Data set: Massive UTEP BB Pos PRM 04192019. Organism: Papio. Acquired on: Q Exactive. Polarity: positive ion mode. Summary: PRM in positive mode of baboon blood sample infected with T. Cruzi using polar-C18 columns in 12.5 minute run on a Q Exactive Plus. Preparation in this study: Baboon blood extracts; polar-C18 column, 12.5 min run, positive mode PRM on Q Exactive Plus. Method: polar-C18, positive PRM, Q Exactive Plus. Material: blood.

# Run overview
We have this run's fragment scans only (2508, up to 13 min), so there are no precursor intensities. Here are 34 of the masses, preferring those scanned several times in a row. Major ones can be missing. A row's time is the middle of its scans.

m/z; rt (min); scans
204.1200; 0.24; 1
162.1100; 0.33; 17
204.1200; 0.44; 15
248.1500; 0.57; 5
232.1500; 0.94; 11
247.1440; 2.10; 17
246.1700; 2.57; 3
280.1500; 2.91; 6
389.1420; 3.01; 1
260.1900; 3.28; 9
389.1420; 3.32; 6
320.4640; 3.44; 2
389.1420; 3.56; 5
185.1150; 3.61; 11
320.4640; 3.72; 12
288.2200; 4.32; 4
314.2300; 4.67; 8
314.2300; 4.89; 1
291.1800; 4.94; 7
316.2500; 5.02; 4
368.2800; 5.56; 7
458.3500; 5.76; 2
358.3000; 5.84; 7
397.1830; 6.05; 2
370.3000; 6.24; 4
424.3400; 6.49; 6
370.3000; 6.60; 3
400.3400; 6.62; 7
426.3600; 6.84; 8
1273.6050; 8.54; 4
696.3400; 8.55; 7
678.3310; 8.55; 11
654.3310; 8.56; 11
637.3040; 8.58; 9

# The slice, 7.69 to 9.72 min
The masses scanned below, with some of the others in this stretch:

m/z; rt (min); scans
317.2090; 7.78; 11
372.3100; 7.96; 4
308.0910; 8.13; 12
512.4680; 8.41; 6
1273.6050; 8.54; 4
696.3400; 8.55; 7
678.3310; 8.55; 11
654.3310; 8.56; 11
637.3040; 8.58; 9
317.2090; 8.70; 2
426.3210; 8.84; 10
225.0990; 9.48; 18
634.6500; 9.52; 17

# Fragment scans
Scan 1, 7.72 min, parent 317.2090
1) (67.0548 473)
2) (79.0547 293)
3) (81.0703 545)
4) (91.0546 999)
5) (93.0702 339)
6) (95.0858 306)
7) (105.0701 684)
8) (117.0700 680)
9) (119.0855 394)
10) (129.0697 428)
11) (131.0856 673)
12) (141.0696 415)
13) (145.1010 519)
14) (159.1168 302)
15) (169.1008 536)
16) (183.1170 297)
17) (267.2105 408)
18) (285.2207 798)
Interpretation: Tentative composition C20H29O3+.
Fragment ions:
  183.1170: C14H15+
  169.1008: C13H13+
  159.1168: C12H15+
  145.1010: C11H13+
  141.0696: C11H9+
  131.0856: C10H11+
  129.0697: C10H9+
  119.0855: C9H11+
  117.0700: C9H9+
  105.0701: C8H9+
  95.0858: C7H11+
  93.0702: C7H9+
  91.0546: C7H7+
  81.0703: C6H9+
  79.0547: C6H7+
  67.0548: C5H7+

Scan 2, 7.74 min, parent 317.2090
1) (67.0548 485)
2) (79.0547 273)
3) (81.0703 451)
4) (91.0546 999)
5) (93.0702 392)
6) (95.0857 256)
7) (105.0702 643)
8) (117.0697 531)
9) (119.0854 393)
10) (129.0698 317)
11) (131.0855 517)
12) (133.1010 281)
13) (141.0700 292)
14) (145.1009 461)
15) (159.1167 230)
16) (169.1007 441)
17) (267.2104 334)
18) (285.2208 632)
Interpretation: Tentative composition C20H29O3+.
Fragment ions:
  169.1007: C13H13+
  159.1167: C12H15+
  145.1009: C11H13+
  141.0700: C11H9+
  133.1010: C10H13+
  131.0855: C10H11+
  129.0698: C10H9+
  119.0854: C9H11+
  117.0697: C9H9+
  105.0702: C8H9+
  95.0857: C7H11+
  93.0702: C7H9+
  91.0546: C7H7+
  81.0703: C6H9+
  79.0547: C6H7+
  67.0548: C5H7+

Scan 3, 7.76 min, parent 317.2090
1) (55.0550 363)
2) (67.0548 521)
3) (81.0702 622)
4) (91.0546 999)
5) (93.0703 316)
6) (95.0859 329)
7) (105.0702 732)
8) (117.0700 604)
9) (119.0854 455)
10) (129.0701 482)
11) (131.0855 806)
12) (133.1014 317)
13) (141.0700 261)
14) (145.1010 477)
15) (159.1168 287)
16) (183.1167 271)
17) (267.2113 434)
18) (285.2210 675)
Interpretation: Tentative composition C20H29O3+.
Fragment ions:
  183.1167: C14H15+
  159.1168: C12H15+
  145.1010: C11H13+
  141.0700: C11H9+
  133.1014: C10H13+
  131.0855: C10H11+
  129.0701: C10H9+
  119.0854: C9H11+
  117.0700: C9H9+
  105.0702: C8H9+
  95.0859: C7H11+
  93.0703: C7H9+
  91.0546: C7H7+
  81.0702: C6H9+
  67.0548: C5H7+
  55.0550: C4H7+

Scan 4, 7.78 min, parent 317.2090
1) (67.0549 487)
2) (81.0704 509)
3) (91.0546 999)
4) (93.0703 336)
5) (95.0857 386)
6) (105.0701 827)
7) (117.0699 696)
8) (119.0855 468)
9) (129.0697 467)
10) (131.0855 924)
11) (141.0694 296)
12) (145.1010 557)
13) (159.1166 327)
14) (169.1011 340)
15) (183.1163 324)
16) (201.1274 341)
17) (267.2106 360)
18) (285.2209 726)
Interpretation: Tentative composition C20H29O3+.
Fragment ions:
  201.1274: C14H17O+
  183.1163: C14H15+
  169.1011: C13H13+
  159.1166: C12H15+
  145.1010: C11H13+
  141.0694: C11H9+
  131.0855: C10H11+
  129.0697: C10H9+
  119.0855: C9H11+
  117.0699: C9H9+
  105.0701: C8H9+
  95.0857: C7H11+
  93.0703: C7H9+
  91.0546: C7H7+
  81.0704: C6H9+
  67.0549: C5H7+

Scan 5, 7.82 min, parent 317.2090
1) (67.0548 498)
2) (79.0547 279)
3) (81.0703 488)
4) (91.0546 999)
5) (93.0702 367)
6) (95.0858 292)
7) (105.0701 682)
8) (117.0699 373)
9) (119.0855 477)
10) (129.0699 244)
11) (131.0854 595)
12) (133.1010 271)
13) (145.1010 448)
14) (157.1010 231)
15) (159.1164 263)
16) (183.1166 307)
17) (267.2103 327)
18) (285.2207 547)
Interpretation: Tentative composition C20H29O3+.
Fragment ions:
  183.1166: C14H15+
  159.1164: C12H15+
  157.1010: C12H13+
  145.1010: C11H13+
  133.1010: C10H13+
  131.0854: C10H11+
  129.0699: C10H9+
  119.0855: C9H11+
  117.0699: C9H9+
  105.0701: C8H9+
  95.0858: C7H11+
  93.0702: C7H9+
  91.0546: C7H7+
  81.0703: C6H9+
  79.0547: C6H7+
  67.0548: C5H7+

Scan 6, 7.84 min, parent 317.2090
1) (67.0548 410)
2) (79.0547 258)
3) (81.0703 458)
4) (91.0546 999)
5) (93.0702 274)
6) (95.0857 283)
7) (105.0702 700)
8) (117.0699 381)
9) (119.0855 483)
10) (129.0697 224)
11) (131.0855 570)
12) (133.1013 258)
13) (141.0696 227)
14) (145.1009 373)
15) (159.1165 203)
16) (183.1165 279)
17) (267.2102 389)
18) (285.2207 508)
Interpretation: Tentative composition C20H29O3+.
Fragment ions:
  183.1165: C14H15+
  159.1165: C12H15+
  145.1009: C11H13+
  141.0696: C11H9+
  133.1013: C10H13+
  131.0855: C10H11+
  129.0697: C10H9+
  119.0855: C9H11+
  117.0699: C9H9+
  105.0702: C8H9+
  95.0857: C7H11+
  93.0702: C7H9+
  91.0546: C7H7+
  81.0703: C6H9+
  79.0547: C6H7+
  67.0548: C5H7+

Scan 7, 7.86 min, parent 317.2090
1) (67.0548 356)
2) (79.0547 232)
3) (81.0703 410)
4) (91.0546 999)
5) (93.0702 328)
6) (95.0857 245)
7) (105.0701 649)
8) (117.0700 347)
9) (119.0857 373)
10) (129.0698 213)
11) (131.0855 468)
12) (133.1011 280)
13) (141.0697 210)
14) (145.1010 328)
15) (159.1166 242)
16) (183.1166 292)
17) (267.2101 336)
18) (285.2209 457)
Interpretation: Tentative composition C20H29O3+.
Fragment ions:
  183.1166: C14H15+
  159.1166: C12H15+
  145.1010: C11H13+
  141.0697: C11H9+
  133.1011: C10H13+
  131.0855: C10H11+
  129.0698: C10H9+
  119.0857: C9H11+
  117.0700: C9H9+
  105.0701: C8H9+
  95.0857: C7H11+
  93.0702: C7H9+
  91.0546: C7H7+
  81.0703: C6H9+
  79.0547: C6H7+
  67.0548: C5H7+

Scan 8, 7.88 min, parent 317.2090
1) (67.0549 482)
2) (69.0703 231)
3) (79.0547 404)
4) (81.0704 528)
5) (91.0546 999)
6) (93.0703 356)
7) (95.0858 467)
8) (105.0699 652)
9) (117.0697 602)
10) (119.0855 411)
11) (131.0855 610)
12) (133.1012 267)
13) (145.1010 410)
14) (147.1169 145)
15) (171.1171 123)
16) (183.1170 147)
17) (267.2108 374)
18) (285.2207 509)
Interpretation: Tentative composition C20H29O3+.
Fragment ions:
  183.1170: C14H15+
  171.1171: C13H15+
  147.1169: C11H15+
  145.1010: C11H13+
  133.1012: C10H13+
  131.0855: C10H11+
  119.0855: C9H11+
  117.0697: C9H9+
  105.0699: C8H9+
  95.0858: C7H11+
  93.0703: C7H9+
  91.0546: C7H7+
  81.0704: C6H9+
  79.0547: C6H7+
  69.0703: C5H9+
  67.0549: C5H7+

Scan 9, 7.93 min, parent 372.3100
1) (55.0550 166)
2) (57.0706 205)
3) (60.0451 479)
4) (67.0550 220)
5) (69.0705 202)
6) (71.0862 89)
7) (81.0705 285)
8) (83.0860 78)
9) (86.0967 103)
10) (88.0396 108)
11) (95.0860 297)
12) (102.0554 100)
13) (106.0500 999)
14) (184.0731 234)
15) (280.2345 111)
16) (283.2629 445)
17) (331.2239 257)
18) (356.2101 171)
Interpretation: The ion is C21H42NO4+. Class: Carboxylic acids and derivatives.
Fragment ions:
  283.2629: C18H35O2+ (C3H7NO2 lost)
  106.0500: C3H8NO3+
  102.0554: C4H8NO2+
  95.0860: C7H11+
  88.0396: C3H6NO2+
  86.0967: C5H12N+
  83.0860: C6H11+
  81.0705: C6H9+
  71.0862: C5H11+
  69.0705: C5H9+
  67.0550: C5H7+
  60.0451: C2H6NO+
  57.0706: C4H9+
  55.0550: C4H7+

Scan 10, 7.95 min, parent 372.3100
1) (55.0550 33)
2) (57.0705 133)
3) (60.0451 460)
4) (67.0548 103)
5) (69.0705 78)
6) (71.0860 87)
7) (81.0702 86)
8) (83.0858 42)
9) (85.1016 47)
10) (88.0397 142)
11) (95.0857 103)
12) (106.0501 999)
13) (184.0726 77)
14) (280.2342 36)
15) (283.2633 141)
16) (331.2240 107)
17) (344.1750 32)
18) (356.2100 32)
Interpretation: Tentative: Ser-C18:0 (C21H41NO4, [M+H]+), CCCCCCCCCCCCCCCCCC(=O)NC(CO)C(=O)O, or a close isomer. Chain, branch and double-bond positions are not determined.
Fragment ions:
  106.0501: C3H8NO3+
  95.0857: C7H11+
  88.0397: C3H6NO2+
  85.1016: C6H13+
  81.0702: C6H9+
  71.0860: C5H11+
  67.0548: C5H7+
  60.0451: C2H6NO+
  57.0705: C4H9+

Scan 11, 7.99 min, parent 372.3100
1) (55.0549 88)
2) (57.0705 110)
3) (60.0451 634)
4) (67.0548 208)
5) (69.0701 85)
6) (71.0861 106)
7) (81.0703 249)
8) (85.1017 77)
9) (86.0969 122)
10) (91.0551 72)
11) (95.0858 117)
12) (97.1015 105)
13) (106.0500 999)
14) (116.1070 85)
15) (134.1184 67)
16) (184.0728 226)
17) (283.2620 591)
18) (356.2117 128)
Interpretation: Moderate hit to Ser-C18:0, C(CCCCCCCCCCC)CCCCCC(=O)NC(CO)C(=O)O; C21H41NO4 as [M+H]+. The formula is firmer than the structure. The spectrum does not place double bonds or branches.
Fragment ions:
  106.0500: C3H8NO3+
  95.0858: C7H11+
  85.1017: C6H13+
  81.0703: C6H9+
  71.0861: C5H11+
  67.0548: C5H7+
  60.0451: C2H6NO+
  57.0705: C4H9+

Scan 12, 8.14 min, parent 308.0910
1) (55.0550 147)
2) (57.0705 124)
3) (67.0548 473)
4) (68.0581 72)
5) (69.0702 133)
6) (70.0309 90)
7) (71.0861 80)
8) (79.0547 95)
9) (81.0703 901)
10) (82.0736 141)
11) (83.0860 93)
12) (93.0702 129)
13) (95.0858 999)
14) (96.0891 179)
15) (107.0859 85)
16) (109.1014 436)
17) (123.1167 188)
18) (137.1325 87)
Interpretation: Precursor ion composition C18H14NO4+; no structure assigned.
Fragment ions:
  79.0547: C6H7+
  67.0548: C5H7+
  55.0550: C4H7+

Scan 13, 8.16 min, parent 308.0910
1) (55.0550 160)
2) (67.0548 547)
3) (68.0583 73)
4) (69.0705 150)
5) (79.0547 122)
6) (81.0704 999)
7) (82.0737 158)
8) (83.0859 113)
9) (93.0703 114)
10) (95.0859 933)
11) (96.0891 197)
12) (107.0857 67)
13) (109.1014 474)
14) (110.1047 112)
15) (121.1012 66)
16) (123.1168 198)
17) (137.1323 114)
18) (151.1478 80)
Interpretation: The ion is best explained as C18H14NO4+.
Fragment ions:
  79.0547: C6H7+
  67.0548: C5H7+
  55.0550: C4H7+

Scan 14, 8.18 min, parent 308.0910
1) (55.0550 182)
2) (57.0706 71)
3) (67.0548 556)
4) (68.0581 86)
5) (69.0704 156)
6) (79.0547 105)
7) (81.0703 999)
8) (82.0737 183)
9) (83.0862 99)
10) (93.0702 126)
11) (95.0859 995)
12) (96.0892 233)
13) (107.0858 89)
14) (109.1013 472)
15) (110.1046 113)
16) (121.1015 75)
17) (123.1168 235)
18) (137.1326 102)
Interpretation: Formula only (level 4): ion C18H14NO4+; adduct uncertain.
Fragment ions:
  79.0547: C6H7+
  67.0548: C5H7+
  55.0550: C4H7+

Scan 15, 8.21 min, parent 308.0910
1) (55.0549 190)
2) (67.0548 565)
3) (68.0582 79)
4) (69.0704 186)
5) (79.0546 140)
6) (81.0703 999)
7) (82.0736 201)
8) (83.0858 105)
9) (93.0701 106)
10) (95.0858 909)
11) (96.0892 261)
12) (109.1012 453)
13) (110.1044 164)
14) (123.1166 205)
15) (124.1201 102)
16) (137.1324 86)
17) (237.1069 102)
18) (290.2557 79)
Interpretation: Formula only (level 4): ion C18H14NO4+; adduct uncertain.
Fragment ions:
  79.0546: C6H7+
  67.0548: C5H7+
  55.0549: C4H7+

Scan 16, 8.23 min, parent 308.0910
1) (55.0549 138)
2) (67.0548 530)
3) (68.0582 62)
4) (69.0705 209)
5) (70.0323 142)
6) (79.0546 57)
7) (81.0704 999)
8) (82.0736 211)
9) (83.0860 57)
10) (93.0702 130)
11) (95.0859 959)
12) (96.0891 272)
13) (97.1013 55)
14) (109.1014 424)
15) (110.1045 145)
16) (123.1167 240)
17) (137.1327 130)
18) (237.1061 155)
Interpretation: Precursor ion composition C18H14NO4+; no structure assigned.
Fragment ions:
  79.0546: C6H7+
  67.0548: C5H7+
  55.0549: C4H7+

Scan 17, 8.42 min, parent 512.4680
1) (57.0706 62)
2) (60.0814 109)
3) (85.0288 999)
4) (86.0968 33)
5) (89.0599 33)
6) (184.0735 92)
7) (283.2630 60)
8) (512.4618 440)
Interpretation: acylcarnitine; CAR 24:0; C31H61NO4; [M+H]+.
Fragment ions:
  283.2630: C18H35O2+
  85.0288: C4H5O2+
  60.0814: C3H10N+
  57.0706: C4H9+

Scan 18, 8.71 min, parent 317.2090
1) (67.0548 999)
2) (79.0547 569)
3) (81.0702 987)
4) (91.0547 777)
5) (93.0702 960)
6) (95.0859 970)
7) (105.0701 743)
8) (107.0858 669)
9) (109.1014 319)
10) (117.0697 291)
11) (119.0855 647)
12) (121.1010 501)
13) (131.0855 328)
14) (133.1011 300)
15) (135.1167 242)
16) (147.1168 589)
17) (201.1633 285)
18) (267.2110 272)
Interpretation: Ion C20H29O3+, likely [M+H]+ of C20H28O3; structure open.
Fragment ions:
  201.1633: C15H21+
  147.1168: C11H15+
  135.1167: C10H15+
  133.1011: C10H13+
  131.0855: C10H11+
  121.1010: C9H13+
  119.0855: C9H11+
  117.0697: C9H9+
  109.1014: C8H13+
  107.0858: C8H11+
  105.0701: C8H9+
  95.0859: C7H11+
  93.0702: C7H9+
  91.0547: C7H7+
  81.0702: C6H9+
  79.0547: C6H7+
  67.0548: C5H7+

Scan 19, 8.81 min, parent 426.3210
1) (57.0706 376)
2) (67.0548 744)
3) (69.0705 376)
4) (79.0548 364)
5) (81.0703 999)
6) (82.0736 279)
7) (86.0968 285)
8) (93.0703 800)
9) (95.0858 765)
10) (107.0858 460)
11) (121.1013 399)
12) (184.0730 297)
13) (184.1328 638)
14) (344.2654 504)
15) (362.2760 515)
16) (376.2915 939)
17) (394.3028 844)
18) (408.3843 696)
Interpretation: The ion is C24H44NO5+.
Fragment ions:
  184.1328: C10H18NO2+
  121.1013: C9H13+
  107.0858: C8H11+
  95.0858: C7H11+
  93.0703: C7H9+
  86.0968: C5H12N+
  81.0703: C6H9+
  79.0548: C6H7+
  69.0705: C5H9+
  67.0548: C5H7+
  57.0706: C4H9+

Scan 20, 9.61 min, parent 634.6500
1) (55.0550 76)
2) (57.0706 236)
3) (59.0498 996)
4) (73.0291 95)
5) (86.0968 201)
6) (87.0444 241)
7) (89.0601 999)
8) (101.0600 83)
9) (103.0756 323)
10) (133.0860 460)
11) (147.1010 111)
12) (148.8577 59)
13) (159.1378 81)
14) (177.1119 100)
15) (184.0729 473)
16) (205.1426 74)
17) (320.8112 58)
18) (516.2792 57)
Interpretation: Fragments with one fitting formula: 89.0601 C4H9O2+, 87.0444 C4H7O2+, 86.0968 C5H12N+, 73.0291 C3H5O2+, 59.0498 C3H7O+, 57.0706 C4H9+, 55.0550 C4H7+.

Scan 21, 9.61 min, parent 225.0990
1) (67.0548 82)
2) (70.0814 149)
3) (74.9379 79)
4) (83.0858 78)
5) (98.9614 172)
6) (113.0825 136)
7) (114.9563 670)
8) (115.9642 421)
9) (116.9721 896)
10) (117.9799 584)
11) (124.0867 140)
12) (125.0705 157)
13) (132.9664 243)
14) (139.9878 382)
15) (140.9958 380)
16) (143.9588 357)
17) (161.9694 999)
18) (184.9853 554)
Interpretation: Likely inorganic or metal-containing ion. A better scan would help confirm this.

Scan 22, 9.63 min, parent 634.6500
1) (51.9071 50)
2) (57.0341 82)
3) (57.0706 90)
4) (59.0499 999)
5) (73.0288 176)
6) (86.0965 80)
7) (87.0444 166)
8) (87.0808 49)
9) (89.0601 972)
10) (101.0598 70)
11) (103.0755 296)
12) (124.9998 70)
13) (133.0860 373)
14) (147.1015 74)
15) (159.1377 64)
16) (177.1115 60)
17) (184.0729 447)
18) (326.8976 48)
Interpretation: Fragments with one fitting formula: 89.0601 C4H9O2+, 87.0444 C4H7O2+, 86.0965 C5H12N+, 73.0288 C3H5O2+, 59.0499 C3H7O+, 57.0706 C4H9+, 57.0341 C3H5O+.

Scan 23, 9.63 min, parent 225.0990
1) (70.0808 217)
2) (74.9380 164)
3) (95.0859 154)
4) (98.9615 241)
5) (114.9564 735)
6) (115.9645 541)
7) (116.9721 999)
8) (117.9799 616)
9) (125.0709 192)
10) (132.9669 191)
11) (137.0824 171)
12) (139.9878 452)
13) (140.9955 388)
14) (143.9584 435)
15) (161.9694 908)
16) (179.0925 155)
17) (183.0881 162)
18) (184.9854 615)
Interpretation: Likely inorganic or metal-containing ion. A better scan would help confirm this.

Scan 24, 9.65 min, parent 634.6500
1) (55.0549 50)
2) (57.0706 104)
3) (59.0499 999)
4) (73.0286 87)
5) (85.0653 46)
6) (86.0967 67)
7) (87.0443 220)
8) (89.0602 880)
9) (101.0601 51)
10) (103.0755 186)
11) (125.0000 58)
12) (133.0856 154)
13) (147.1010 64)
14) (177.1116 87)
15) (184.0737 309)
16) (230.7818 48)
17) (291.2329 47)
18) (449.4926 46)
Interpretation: Fragments with one fitting formula: 89.0602 C4H9O2+, 87.0443 C4H7O2+, 86.0967 C5H12N+, 73.0286 C3H5O2+, 59.0499 C3H7O+, 57.0706 C4H9+.

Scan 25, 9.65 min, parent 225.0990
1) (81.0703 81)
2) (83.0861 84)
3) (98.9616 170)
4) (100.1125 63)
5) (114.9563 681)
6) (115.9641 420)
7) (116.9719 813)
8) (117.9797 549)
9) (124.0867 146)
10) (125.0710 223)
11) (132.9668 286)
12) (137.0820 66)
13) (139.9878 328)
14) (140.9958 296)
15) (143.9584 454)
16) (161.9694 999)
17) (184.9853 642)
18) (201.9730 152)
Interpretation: Likely inorganic or metal-containing ion. A better scan would help confirm this.

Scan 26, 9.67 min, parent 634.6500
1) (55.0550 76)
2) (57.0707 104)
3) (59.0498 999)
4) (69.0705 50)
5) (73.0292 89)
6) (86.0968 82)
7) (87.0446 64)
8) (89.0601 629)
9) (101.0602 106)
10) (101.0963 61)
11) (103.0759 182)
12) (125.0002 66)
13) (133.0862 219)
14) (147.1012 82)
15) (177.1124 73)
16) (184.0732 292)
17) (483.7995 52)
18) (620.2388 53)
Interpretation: Fragments with one fitting formula: 89.0601 C4H9O2+, 87.0446 C4H7O2+, 86.0968 C5H12N+, 73.0292 C3H5O2+, 59.0498 C3H7O+, 57.0707 C4H9+, 55.0550 C4H7+.

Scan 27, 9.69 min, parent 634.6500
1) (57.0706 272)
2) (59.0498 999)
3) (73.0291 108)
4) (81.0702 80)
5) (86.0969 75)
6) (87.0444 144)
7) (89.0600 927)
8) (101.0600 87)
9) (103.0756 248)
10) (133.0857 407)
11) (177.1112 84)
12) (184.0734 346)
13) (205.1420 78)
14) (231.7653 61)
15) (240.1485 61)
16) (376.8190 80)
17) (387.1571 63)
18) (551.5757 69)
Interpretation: Fragments with one fitting formula: 89.0600 C4H9O2+, 87.0444 C4H7O2+, 86.0969 C5H12N+, 81.0702 C6H9+, 73.0291 C3H5O2+, 59.0498 C3H7O+, 57.0706 C4H9+.

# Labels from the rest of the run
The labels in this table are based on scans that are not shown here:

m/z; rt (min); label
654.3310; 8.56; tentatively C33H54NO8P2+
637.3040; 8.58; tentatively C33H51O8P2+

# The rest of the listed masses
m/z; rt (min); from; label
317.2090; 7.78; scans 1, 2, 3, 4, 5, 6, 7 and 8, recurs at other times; tentatively C20H29O3+ (perhaps background, or a peak's tail)
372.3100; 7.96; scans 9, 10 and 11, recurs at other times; tentatively Ser-C18:0 or an isomer, C21H41NO4 [M+H]+ (perhaps background, or a peak's tail)
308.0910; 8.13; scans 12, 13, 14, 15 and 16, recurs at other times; C18H14NO4+ (perhaps background, or a peak's tail)
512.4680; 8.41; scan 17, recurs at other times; CAR 24:0, C31H61NO4 [M+H]+ (perhaps background, or a peak's tail)
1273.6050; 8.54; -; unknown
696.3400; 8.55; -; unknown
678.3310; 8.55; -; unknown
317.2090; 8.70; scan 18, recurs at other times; probably C20H28O3 [M+H]+ (perhaps background, or a peak's tail)
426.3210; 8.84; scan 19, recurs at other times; C24H44NO5+ (perhaps background, or a peak's tail)
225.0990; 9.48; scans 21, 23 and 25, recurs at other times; probably an inorganic or metal-containing ion (perhaps background, or a peak's tail)
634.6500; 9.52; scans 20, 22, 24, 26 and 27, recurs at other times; unknown (perhaps background, or a peak's tail)